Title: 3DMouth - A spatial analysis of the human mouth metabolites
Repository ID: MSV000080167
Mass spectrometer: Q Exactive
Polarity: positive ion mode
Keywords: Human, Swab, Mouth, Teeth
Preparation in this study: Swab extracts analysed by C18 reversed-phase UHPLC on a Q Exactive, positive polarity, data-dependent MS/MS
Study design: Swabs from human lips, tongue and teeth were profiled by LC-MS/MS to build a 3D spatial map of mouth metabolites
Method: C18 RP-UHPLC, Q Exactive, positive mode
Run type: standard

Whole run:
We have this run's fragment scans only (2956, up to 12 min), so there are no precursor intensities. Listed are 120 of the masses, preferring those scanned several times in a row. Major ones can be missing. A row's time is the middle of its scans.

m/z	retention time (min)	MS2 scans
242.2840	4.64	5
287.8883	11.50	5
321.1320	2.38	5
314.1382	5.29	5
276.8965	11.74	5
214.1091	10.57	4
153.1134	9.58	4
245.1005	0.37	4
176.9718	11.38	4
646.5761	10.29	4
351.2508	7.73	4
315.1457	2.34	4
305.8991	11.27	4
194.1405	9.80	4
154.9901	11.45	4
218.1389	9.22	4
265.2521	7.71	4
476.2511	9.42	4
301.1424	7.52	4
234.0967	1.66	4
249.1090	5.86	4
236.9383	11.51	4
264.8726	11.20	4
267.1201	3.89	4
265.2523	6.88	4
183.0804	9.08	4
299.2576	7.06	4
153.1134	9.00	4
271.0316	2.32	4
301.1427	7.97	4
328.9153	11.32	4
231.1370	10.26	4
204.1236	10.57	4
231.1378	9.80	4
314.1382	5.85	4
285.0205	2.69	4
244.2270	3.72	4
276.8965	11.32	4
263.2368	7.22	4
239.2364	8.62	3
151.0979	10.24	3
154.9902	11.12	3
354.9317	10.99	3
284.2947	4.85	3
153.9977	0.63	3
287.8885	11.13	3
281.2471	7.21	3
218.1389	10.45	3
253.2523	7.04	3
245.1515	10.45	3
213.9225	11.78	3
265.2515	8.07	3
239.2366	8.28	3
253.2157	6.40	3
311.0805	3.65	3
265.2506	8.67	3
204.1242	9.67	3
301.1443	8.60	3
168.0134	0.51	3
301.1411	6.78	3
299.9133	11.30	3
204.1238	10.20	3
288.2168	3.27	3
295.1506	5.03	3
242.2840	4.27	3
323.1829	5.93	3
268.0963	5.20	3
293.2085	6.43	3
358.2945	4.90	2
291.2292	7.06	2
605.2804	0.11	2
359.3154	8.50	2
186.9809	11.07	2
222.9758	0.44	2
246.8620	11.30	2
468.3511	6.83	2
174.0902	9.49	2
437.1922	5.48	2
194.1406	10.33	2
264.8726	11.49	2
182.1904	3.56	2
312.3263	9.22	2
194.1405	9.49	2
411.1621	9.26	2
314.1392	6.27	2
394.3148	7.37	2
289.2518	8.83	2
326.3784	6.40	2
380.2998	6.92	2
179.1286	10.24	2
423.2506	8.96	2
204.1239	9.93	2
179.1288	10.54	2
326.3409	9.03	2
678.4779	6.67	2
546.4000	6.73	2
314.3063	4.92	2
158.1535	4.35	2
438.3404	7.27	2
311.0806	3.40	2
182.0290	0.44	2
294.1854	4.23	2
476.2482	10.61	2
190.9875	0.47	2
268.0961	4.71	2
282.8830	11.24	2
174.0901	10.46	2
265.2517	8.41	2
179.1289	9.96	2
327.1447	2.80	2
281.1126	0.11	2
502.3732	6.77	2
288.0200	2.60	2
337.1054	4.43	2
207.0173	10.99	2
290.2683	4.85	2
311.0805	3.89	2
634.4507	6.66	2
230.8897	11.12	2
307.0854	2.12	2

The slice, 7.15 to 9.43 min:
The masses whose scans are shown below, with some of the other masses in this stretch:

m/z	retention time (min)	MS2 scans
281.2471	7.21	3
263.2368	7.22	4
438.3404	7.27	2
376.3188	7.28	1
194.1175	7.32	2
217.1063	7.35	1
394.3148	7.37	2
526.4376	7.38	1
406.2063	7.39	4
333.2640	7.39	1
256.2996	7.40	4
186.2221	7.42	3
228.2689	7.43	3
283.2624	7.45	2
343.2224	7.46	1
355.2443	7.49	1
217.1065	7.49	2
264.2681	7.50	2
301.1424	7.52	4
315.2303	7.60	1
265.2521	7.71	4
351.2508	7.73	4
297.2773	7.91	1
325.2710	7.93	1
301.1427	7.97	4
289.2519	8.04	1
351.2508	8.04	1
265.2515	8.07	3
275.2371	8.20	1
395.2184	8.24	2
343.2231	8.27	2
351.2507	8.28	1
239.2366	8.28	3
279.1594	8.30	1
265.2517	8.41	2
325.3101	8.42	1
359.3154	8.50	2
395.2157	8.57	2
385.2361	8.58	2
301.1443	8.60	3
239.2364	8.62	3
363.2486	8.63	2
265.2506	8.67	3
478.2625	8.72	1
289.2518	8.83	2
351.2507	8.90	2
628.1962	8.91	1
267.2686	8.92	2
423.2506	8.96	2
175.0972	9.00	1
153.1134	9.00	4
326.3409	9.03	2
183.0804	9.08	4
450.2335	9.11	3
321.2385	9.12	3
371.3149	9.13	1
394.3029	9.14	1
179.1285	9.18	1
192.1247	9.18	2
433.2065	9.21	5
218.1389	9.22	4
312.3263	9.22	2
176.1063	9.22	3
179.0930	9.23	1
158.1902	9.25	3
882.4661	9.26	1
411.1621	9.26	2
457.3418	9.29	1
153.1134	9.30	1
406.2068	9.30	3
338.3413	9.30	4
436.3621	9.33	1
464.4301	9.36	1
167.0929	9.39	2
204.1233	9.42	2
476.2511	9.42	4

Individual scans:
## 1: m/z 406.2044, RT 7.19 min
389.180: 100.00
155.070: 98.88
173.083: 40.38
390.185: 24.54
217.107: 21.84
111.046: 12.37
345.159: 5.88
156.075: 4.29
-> The ion is C18H32NO9+. (p = 0.99). Class: Carboxylic acids and derivatives.
Peaks:
  111.046: C6H7O2+
  155.070: C8H11O3+
  173.083: C11H11NO+•
  217.107: C10H17O5+
  389.180: C18H29O9+

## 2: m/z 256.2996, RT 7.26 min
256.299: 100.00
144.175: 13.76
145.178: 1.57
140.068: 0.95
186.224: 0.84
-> The ion is C17H38N+. (p = 1.00). Class: Organonitrogen compounds.
Peaks:
  144.175: C9H22N+
  256.299: precursor

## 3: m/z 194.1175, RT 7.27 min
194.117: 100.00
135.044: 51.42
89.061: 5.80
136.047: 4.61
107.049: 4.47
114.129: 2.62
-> The ion is C11H16NO2+. (p = 0.99).
Peaks:
  107.049: C7H7O+
  135.044: C8H7O2+
  194.117: precursor

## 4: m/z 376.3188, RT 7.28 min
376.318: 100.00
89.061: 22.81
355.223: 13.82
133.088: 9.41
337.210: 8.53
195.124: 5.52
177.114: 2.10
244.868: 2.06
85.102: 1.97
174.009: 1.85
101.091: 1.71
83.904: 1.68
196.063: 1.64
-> Fragments with one fitting formula: 89.061 C4H9O2+, 85.102 C6H13+. Often a marker: 89.061 (polyethylene glycol unit); isomers are possible.

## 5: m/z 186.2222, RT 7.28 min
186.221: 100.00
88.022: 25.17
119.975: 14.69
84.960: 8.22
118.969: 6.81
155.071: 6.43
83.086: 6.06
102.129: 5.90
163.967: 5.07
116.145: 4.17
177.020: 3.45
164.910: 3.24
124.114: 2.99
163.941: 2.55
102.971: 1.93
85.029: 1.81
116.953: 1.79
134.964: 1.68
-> Tentative composition C12H28N+. A better scan would help confirm this.

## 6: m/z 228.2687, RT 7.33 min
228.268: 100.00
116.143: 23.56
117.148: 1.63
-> The ion is C15H34N+. (p = 0.98). Class: Organonitrogen compounds.
Peaks:
  116.143: C7H18N+
  228.268: precursor

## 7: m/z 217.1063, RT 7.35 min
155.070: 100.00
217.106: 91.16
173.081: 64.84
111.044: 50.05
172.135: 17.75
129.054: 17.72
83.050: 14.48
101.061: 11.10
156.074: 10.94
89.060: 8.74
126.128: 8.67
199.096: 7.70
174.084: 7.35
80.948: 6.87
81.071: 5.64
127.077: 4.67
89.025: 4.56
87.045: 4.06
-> The ion is C10H17O5+. (p = 0.99).
Peaks:
  81.071: C6H9+
  83.050: C5H7O+
  87.045: C4H7O2+
  89.025: C3H5O3+
  89.060: C4H9O2+
  101.061: C5H9O2+
  111.044: C6H7O2+
  129.054: C6H9O3+
  155.070: C8H11O3+
  173.081: C8H13O4+
  199.096: C10H15O4+
  217.106: precursor

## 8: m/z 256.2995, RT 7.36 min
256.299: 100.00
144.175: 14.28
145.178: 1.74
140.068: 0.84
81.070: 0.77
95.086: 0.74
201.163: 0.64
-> The ion is C17H38N+. (p = 1.00). Class: Organonitrogen compounds.
Peaks:
  144.175: C9H22N+
  256.299: precursor

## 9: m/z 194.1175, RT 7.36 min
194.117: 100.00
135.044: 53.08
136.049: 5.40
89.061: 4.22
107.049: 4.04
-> The ion is C11H16NO2+. (p = 0.99).
Peaks:
  107.049: C7H7O+
  135.044: C8H7O2+
  194.117: precursor

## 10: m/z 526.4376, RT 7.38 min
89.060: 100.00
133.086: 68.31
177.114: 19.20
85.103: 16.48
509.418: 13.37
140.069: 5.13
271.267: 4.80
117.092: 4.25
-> Fragments with one fitting formula: 89.060 C4H9O2+, 85.103 C6H13+. Often a marker: 89.060 (polyethylene glycol unit); isomers are possible.

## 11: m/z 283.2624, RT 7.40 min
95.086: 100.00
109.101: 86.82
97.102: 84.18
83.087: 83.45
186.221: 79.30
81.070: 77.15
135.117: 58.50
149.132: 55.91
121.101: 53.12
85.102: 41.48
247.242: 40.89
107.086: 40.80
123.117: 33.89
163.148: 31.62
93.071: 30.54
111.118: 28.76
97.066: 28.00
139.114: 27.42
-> Level 3: C18H34O2 | [M+H]+ | FA 18:1 or isomer. Double-bond position and branching are not determined. Compound class: fatty acid.
Peaks:
  81.070: C6H9+
  83.087: C6H11+
  85.102: C6H13+
  95.086: C7H11+
  97.066: C6H9O+
  97.102: C7H13+
  107.086: C8H11+
  109.101: C8H13+
  111.118: C8H15+
  121.101: C9H13+
  123.117: C9H15+
  135.117: C10H15+
  149.132: C11H17+
  247.242: C18H31+

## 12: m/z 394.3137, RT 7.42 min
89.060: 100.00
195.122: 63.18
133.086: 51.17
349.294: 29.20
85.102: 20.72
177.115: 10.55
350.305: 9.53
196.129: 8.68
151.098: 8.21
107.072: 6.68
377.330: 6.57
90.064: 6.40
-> Ion C20H44NO6+, likely [M+NH4]+ of C20H40O6; structure open. (p = 0.92). Class: Carboxylic acids and derivatives.
Possible structures for C20H40O6 [M+NH4]+ (probability):
  CCCCCCCCCCCOCCOCCOCCOCCOC=O (in silico) 0.11
  CCCCCCCCC=COCCOCCOCCOCCOCCO (in silico) 0.03
  not listed 0.86
Peaks:
  85.102: C6H13+
  89.060: C4H9O2+
  107.072: C4H11O3+
  133.086: C6H13O3+
  177.115: C11H15NO+•
  195.122: C8H19O5+
  349.294: C19H41O5+

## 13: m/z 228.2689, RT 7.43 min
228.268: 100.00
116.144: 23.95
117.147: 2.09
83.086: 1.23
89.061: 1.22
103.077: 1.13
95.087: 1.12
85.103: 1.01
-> The ion is C15H34N+. (p = 0.98). Class: Organonitrogen compounds.
Peaks:
  83.086: C6H11+
  85.103: C6H13+
  116.144: C7H18N+
  228.268: precursor

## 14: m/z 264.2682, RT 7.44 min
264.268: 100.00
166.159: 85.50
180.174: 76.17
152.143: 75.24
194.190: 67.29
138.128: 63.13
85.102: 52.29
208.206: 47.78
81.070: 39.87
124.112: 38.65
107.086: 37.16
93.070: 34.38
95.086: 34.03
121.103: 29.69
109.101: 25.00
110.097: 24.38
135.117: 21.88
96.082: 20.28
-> The ion is C18H34N+. (p = 1.00). Class: Organonitrogen compounds.
Peaks:
  81.070: C6H9+
  85.102: C6H13+
  93.070: C7H9+
  95.086: C7H11+
  96.082: C6H10N+
  107.086: C8H11+
  109.101: C8H13+
  110.097: C7H12N+
  124.112: C8H14N+
  135.117: C10H15+
  138.128: C9H16N+
  152.143: C10H18N+
  166.159: C11H20N+
  180.174: C12H22N+
  194.190: C13H24N+
  208.206: C14H26N+
  264.268: precursor

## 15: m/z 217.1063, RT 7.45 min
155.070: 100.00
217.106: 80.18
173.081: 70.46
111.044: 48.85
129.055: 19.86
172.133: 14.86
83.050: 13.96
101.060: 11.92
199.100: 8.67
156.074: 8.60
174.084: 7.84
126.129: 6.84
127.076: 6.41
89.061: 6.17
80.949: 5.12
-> The ion is C10H17O5+. (p = 0.99).
Peaks:
  83.050: C5H7O+
  89.061: C4H9O2+
  101.060: C5H9O2+
  111.044: C6H7O2+
  127.076: C7H11O2+
  129.055: C6H9O3+
  155.070: C8H11O3+
  173.081: C8H13O4+
  217.106: precursor

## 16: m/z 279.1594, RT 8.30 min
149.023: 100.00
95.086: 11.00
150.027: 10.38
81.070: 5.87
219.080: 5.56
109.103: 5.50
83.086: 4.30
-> [M+H]+ of C16H22O4; a weak lead is Dibutyl phthalate, CCCCOC(=O)c1ccccc1C(=O)OCCCC or something close to it. (p = 0.64). Class: Benzene and substituted derivatives.
Peaks:
  81.070: C6H9+
  83.086: C6H11+
  95.086: C7H11+
  109.103: C8H13+
  149.023: C8H5O3+

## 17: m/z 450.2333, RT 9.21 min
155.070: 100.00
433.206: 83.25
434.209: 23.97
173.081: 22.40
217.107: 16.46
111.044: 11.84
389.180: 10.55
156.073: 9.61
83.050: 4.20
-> Likely 1,4,7,14,17,20-hexaoxacyclohexacosane-8,13,21,26-tetrone, O=C1CCCCC(=O)OCCOCCOC(=O)CCCCC(=O)OCCOCCO1 (C20H32O10, [M+NH4]+). (p = 0.74). Class: Carboxylic acids and derivatives.
Possible structures for C20H32O10 [M+NH4]+ (probability):
  1,4,7,14,17,20-hexaoxacyclohexacosane-8,13,21,26-tetrone, O=C1CCCCC(=O)OCCOCCOC(=O)CCCCC(=O)OCCOCCO1 0.74
  not listed 0.26
Peaks:
  83.050: C5H7O+
  111.044: C6H7O2+
  155.070: C8H11O3+
  173.081: C8H13O4+
  217.107: C10H17O5+
  389.180: C18H29O9+
  433.206: C20H33O10+

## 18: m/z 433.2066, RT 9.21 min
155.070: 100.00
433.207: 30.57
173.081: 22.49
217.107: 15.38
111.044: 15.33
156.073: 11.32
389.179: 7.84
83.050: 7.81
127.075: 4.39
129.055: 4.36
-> [M+H]+ of C20H32O10; best candidate, uncertain: 1,4,7,14,17,20-hexaoxacyclohexacosane-8,13,21,26-tetrone, O=C1CCCCC(=O)OCCOCCOC(=O)CCCCC(=O)OCCOCCO1. (p = 0.67). Class: Carboxylic acids and derivatives.
Possible structures for C20H32O10 [M+H]+ (probability):
  1,4,7,14,17,20-hexaoxacyclohexacosane-8,13,21,26-tetrone, O=C1CCCCC(=O)OCCOCCOC(=O)CCCCC(=O)OCCOCCO1 0.67
  not listed 0.33
Peaks:
  83.050: C5H7O+
  111.044: C6H7O2+
  127.075: C7H11O2+
  129.055: C6H9O3+
  155.070: C8H11O3+
  173.081: C8H13O4+
  217.107: C10H17O5+
  389.179: C18H29O9+
  433.207: precursor

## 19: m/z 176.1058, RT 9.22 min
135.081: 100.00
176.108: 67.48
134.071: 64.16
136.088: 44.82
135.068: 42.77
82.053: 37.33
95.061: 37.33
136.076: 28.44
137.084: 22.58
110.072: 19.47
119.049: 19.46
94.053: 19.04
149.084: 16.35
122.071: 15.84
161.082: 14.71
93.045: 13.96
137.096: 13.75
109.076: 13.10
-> Tentative composition C11H14NO+. A better scan would help confirm this.

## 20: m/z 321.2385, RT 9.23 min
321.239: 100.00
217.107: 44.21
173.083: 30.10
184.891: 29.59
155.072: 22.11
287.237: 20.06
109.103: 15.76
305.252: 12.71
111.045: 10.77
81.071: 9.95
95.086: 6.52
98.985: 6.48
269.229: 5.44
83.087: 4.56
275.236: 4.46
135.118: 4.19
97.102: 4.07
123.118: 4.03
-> Tentative composition C18H34NaO3+. A better scan would help confirm this.

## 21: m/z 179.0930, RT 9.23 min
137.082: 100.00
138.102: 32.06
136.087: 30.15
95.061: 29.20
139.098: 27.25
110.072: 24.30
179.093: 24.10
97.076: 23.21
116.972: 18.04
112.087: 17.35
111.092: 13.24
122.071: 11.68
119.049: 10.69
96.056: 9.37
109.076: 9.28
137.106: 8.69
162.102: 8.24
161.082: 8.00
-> Ion C8H11N4O+, likely [M+H]+ of C8H10N4O; structure open. (p = 0.82).
Peaks:
  95.061: C5H7N2+
  96.056: C4H6N3+
  97.076: C5H9N2+
  109.076: C6H9N2+
  110.072: C5H8N3+
  111.092: C6H11N2+
  112.087: C5H10N3+
  122.071: C6H8N3+
  136.087: C7H10N3+
  137.082: C6H9N4+
  161.082: C8H9N4+
  179.093: precursor

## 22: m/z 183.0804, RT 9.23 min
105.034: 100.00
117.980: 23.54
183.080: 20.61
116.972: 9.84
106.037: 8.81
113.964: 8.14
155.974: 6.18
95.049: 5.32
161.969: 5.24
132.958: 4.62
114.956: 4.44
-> Likely Benzophenone, O=C(c1ccccc1)c1ccccc1 (C13H10O, [M+H]+). (p = 0.77). Class: Benzene and substituted derivatives.
Possible structures for C13H10O [M+H]+ (probability):
  Benzophenone, O=C(c1ccccc1)c1ccccc1 0.77
  not listed 0.23
Peaks:
  95.049: C6H7O+
  105.034: C7H5O+ benzoyl
  183.080: precursor

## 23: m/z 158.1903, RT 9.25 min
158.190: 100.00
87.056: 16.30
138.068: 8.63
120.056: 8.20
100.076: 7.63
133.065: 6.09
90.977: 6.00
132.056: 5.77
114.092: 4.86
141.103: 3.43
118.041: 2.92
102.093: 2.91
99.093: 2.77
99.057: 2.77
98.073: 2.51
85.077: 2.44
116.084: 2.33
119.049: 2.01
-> Unassigned.

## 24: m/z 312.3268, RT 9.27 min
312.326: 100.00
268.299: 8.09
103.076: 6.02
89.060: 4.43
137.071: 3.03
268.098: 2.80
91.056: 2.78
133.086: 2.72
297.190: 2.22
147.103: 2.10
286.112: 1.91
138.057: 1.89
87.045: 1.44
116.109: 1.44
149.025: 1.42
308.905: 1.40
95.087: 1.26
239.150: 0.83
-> Ion C20H42NO+, likely [M+H]+ of C20H41NO; structure open.

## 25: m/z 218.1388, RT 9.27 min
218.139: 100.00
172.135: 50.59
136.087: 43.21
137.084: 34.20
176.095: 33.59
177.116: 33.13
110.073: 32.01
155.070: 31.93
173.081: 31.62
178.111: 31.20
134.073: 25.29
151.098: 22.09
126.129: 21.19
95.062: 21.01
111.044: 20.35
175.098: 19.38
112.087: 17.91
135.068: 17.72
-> Tentative composition C10H20NO4+.

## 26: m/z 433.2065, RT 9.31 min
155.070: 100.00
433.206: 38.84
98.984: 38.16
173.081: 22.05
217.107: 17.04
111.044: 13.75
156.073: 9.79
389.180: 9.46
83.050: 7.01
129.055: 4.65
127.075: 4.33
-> [M+H]+ of C20H32O10; best candidate, uncertain: 1,4,7,14,17,20-hexaoxacyclohexacosane-8,13,21,26-tetrone, O=C1CCCCC(=O)OCCOCCOC(=O)CCCCC(=O)OCCOCCO1. (p = 0.66). Class: Carboxylic acids and derivatives.
Possible structures for C20H32O10 [M+H]+ (probability):
  1,4,7,14,17,20-hexaoxacyclohexacosane-8,13,21,26-tetrone, O=C1CCCCC(=O)OCCOCCOC(=O)CCCCC(=O)OCCOCCO1 0.66
  not listed 0.34
Peaks:
  83.050: C5H7O+
  111.044: C6H7O2+
  127.075: C7H11O2+
  129.055: C6H9O3+
  155.070: C8H11O3+
  173.081: C8H13O4+
  217.107: C10H17O5+
  389.180: C18H29O9+
  433.206: precursor

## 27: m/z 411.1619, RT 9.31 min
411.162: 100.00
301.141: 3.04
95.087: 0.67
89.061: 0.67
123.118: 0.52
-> Ion C18H28NaO9+, likely [M+Na]+ of C18H28O9; structure open. Another ion of the same compound would help confirm this. (p = 0.81).
Peaks:
  89.061: C4H9O2+
  95.087: C7H11+
  123.118: C9H15+
  301.141: C16H22NaO4+
  411.162: precursor

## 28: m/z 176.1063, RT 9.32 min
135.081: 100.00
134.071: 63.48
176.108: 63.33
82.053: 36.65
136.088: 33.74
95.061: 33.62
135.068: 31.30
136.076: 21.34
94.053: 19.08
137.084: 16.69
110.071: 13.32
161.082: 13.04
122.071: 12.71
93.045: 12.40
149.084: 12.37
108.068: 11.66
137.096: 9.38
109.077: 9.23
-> Tentative composition C11H14NO+. A better scan would help confirm this.

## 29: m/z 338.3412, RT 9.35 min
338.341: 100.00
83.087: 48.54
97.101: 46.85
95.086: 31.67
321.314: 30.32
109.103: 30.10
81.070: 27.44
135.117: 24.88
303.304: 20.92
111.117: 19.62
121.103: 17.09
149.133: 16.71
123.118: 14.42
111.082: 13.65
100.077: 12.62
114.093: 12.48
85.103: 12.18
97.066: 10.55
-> Ion C22H44NO+, likely [M+H]+ of C22H43NO; structure open. (p = 0.97). Class: Fatty Acyls.
Peaks:
  81.070: C6H9+
  83.087: C6H11+
  85.103: C6H13+
  95.086: C7H11+
  97.066: C6H9O+
  97.101: C7H13+
  100.077: C5H10NO+
  109.103: C8H13+
  111.117: C8H15+
  135.117: C10H15+
  149.133: C11H17+
  303.304: C22H39+
  321.314: C22H41O+
  338.341: precursor

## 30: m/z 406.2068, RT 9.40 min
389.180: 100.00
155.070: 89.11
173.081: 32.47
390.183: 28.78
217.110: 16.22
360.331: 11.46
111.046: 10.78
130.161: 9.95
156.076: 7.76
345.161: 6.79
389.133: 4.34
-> [M+NH4]+ of C18H28O9; a weak lead is 1,4,7,14,17-pentaoxacyclotricosane-8,13,18,23-tetrone, O=C1CCCCC(=O)OCCOC(=O)CCCCC(=O)OCCOCCO1 or something close to it. (p = 0.52). Class: Carboxylic acids and derivatives.
Possible structures for C18H28O9 [M+NH4]+ (probability):
  1,4,7,14,17-pentaoxacyclotricosane-8,13,18,23-tetrone, O=C1CCCCC(=O)OCCOC(=O)CCCCC(=O)OCCOCCO1 0.38
  not listed 0.62
Peaks:
  155.070: C8H11O3+
  173.081: C8H13O4+
  217.110: C13H15NO2+•
  389.180: C18H29O9+

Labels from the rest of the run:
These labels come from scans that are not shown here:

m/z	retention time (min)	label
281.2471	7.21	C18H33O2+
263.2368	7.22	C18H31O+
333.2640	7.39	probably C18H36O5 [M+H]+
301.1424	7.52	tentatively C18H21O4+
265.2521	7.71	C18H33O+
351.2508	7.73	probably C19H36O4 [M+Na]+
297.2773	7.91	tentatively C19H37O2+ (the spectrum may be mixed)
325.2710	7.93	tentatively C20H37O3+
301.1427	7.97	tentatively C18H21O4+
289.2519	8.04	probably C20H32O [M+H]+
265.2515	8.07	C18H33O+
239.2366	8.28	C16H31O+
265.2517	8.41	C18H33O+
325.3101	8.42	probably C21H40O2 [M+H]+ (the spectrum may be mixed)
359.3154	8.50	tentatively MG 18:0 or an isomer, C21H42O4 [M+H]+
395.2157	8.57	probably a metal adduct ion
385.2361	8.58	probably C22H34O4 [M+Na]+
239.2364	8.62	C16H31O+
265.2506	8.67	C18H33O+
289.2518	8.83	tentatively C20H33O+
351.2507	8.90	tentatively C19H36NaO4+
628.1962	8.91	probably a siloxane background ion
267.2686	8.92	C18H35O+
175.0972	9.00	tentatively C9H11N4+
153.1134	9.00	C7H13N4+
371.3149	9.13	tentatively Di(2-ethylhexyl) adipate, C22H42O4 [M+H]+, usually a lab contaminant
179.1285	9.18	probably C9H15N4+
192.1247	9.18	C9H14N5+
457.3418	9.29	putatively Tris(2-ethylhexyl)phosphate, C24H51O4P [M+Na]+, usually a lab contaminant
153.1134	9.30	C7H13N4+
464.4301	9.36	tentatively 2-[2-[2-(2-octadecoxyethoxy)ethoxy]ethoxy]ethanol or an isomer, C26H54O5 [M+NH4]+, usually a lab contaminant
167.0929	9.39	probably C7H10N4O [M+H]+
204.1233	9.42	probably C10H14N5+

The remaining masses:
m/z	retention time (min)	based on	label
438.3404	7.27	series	likely a PEG-type polymer or detergent, one of a series 44.026 Da apart in neutral mass
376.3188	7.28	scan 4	unlabelled
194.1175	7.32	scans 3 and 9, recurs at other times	C11H16NO2+ (perhaps background, or a peak's tail)
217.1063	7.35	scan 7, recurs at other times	C10H17O5+ (perhaps background, or a peak's tail)
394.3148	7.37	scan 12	probably C20H40O6 [M+NH4]+, in a PEG-type series, so probably a contaminant
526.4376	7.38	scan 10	unlabelled
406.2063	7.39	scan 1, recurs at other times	C18H32NO9+ (perhaps background, or a peak's tail)
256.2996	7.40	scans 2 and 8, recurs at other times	C17H38N+ (perhaps background, or a peak's tail)
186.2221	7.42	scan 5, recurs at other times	tentatively C12H28N+ (perhaps background, or a peak's tail)
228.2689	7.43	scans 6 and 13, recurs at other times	C15H34N+ (perhaps background, or a peak's tail)
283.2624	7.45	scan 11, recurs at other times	tentatively FA 18:1 or an isomer, C18H34O2 [M+H]+ (perhaps background, or a peak's tail)
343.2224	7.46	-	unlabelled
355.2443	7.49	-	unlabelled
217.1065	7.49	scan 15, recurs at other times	C10H17O5+ (perhaps background, or a peak's tail)
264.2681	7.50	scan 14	C18H34N+
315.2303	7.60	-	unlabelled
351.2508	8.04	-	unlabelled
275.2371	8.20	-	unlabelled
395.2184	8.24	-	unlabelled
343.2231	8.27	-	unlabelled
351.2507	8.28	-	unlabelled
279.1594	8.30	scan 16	tentatively Dibutyl phthalate or an isomer, C16H22O4 [M+H]+, usually a lab contaminant
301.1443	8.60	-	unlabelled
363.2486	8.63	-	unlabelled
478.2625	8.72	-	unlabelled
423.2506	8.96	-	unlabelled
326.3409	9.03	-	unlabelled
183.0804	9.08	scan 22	likely Benzophenone, C13H10O [M+H]+, usually a lab contaminant
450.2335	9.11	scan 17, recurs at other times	likely 1,4,7,14,17,20-hexaoxacyclohexacosane-8,13,21,26-tetrone, C20H32O10 [M+NH4]+, usually a lab contaminant (perhaps background, or a peak's tail)
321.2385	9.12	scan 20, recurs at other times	tentatively C18H34NaO3+ (perhaps background, or a peak's tail)
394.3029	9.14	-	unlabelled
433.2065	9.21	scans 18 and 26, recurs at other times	tentatively 1,4,7,14,17,20-hexaoxacyclohexacosane-8,13,21,26-tetrone, C20H32O10 [M+H]+, usually a lab contaminant (perhaps background, or a peak's tail)
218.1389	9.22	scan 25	tentatively C10H20NO4+
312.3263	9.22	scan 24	probably C20H41NO [M+H]+
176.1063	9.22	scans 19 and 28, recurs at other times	tentatively C11H14NO+ (perhaps background, or a peak's tail)
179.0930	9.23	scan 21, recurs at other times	probably C8H10N4O [M+H]+ (perhaps background, or a peak's tail)
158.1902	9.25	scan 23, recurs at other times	unlabelled (perhaps background, or a peak's tail)
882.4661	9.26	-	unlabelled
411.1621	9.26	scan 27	probably C18H28O9 [M+Na]+
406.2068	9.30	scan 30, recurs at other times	tentatively 1,4,7,14,17-pentaoxacyclotricosane-8,13,18,23-tetrone or an isomer, C18H28O9 [M+NH4]+, usually a lab contaminant (perhaps background, or a peak's tail)
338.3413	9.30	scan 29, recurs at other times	probably C22H43NO [M+H]+ (perhaps background, or a peak's tail)
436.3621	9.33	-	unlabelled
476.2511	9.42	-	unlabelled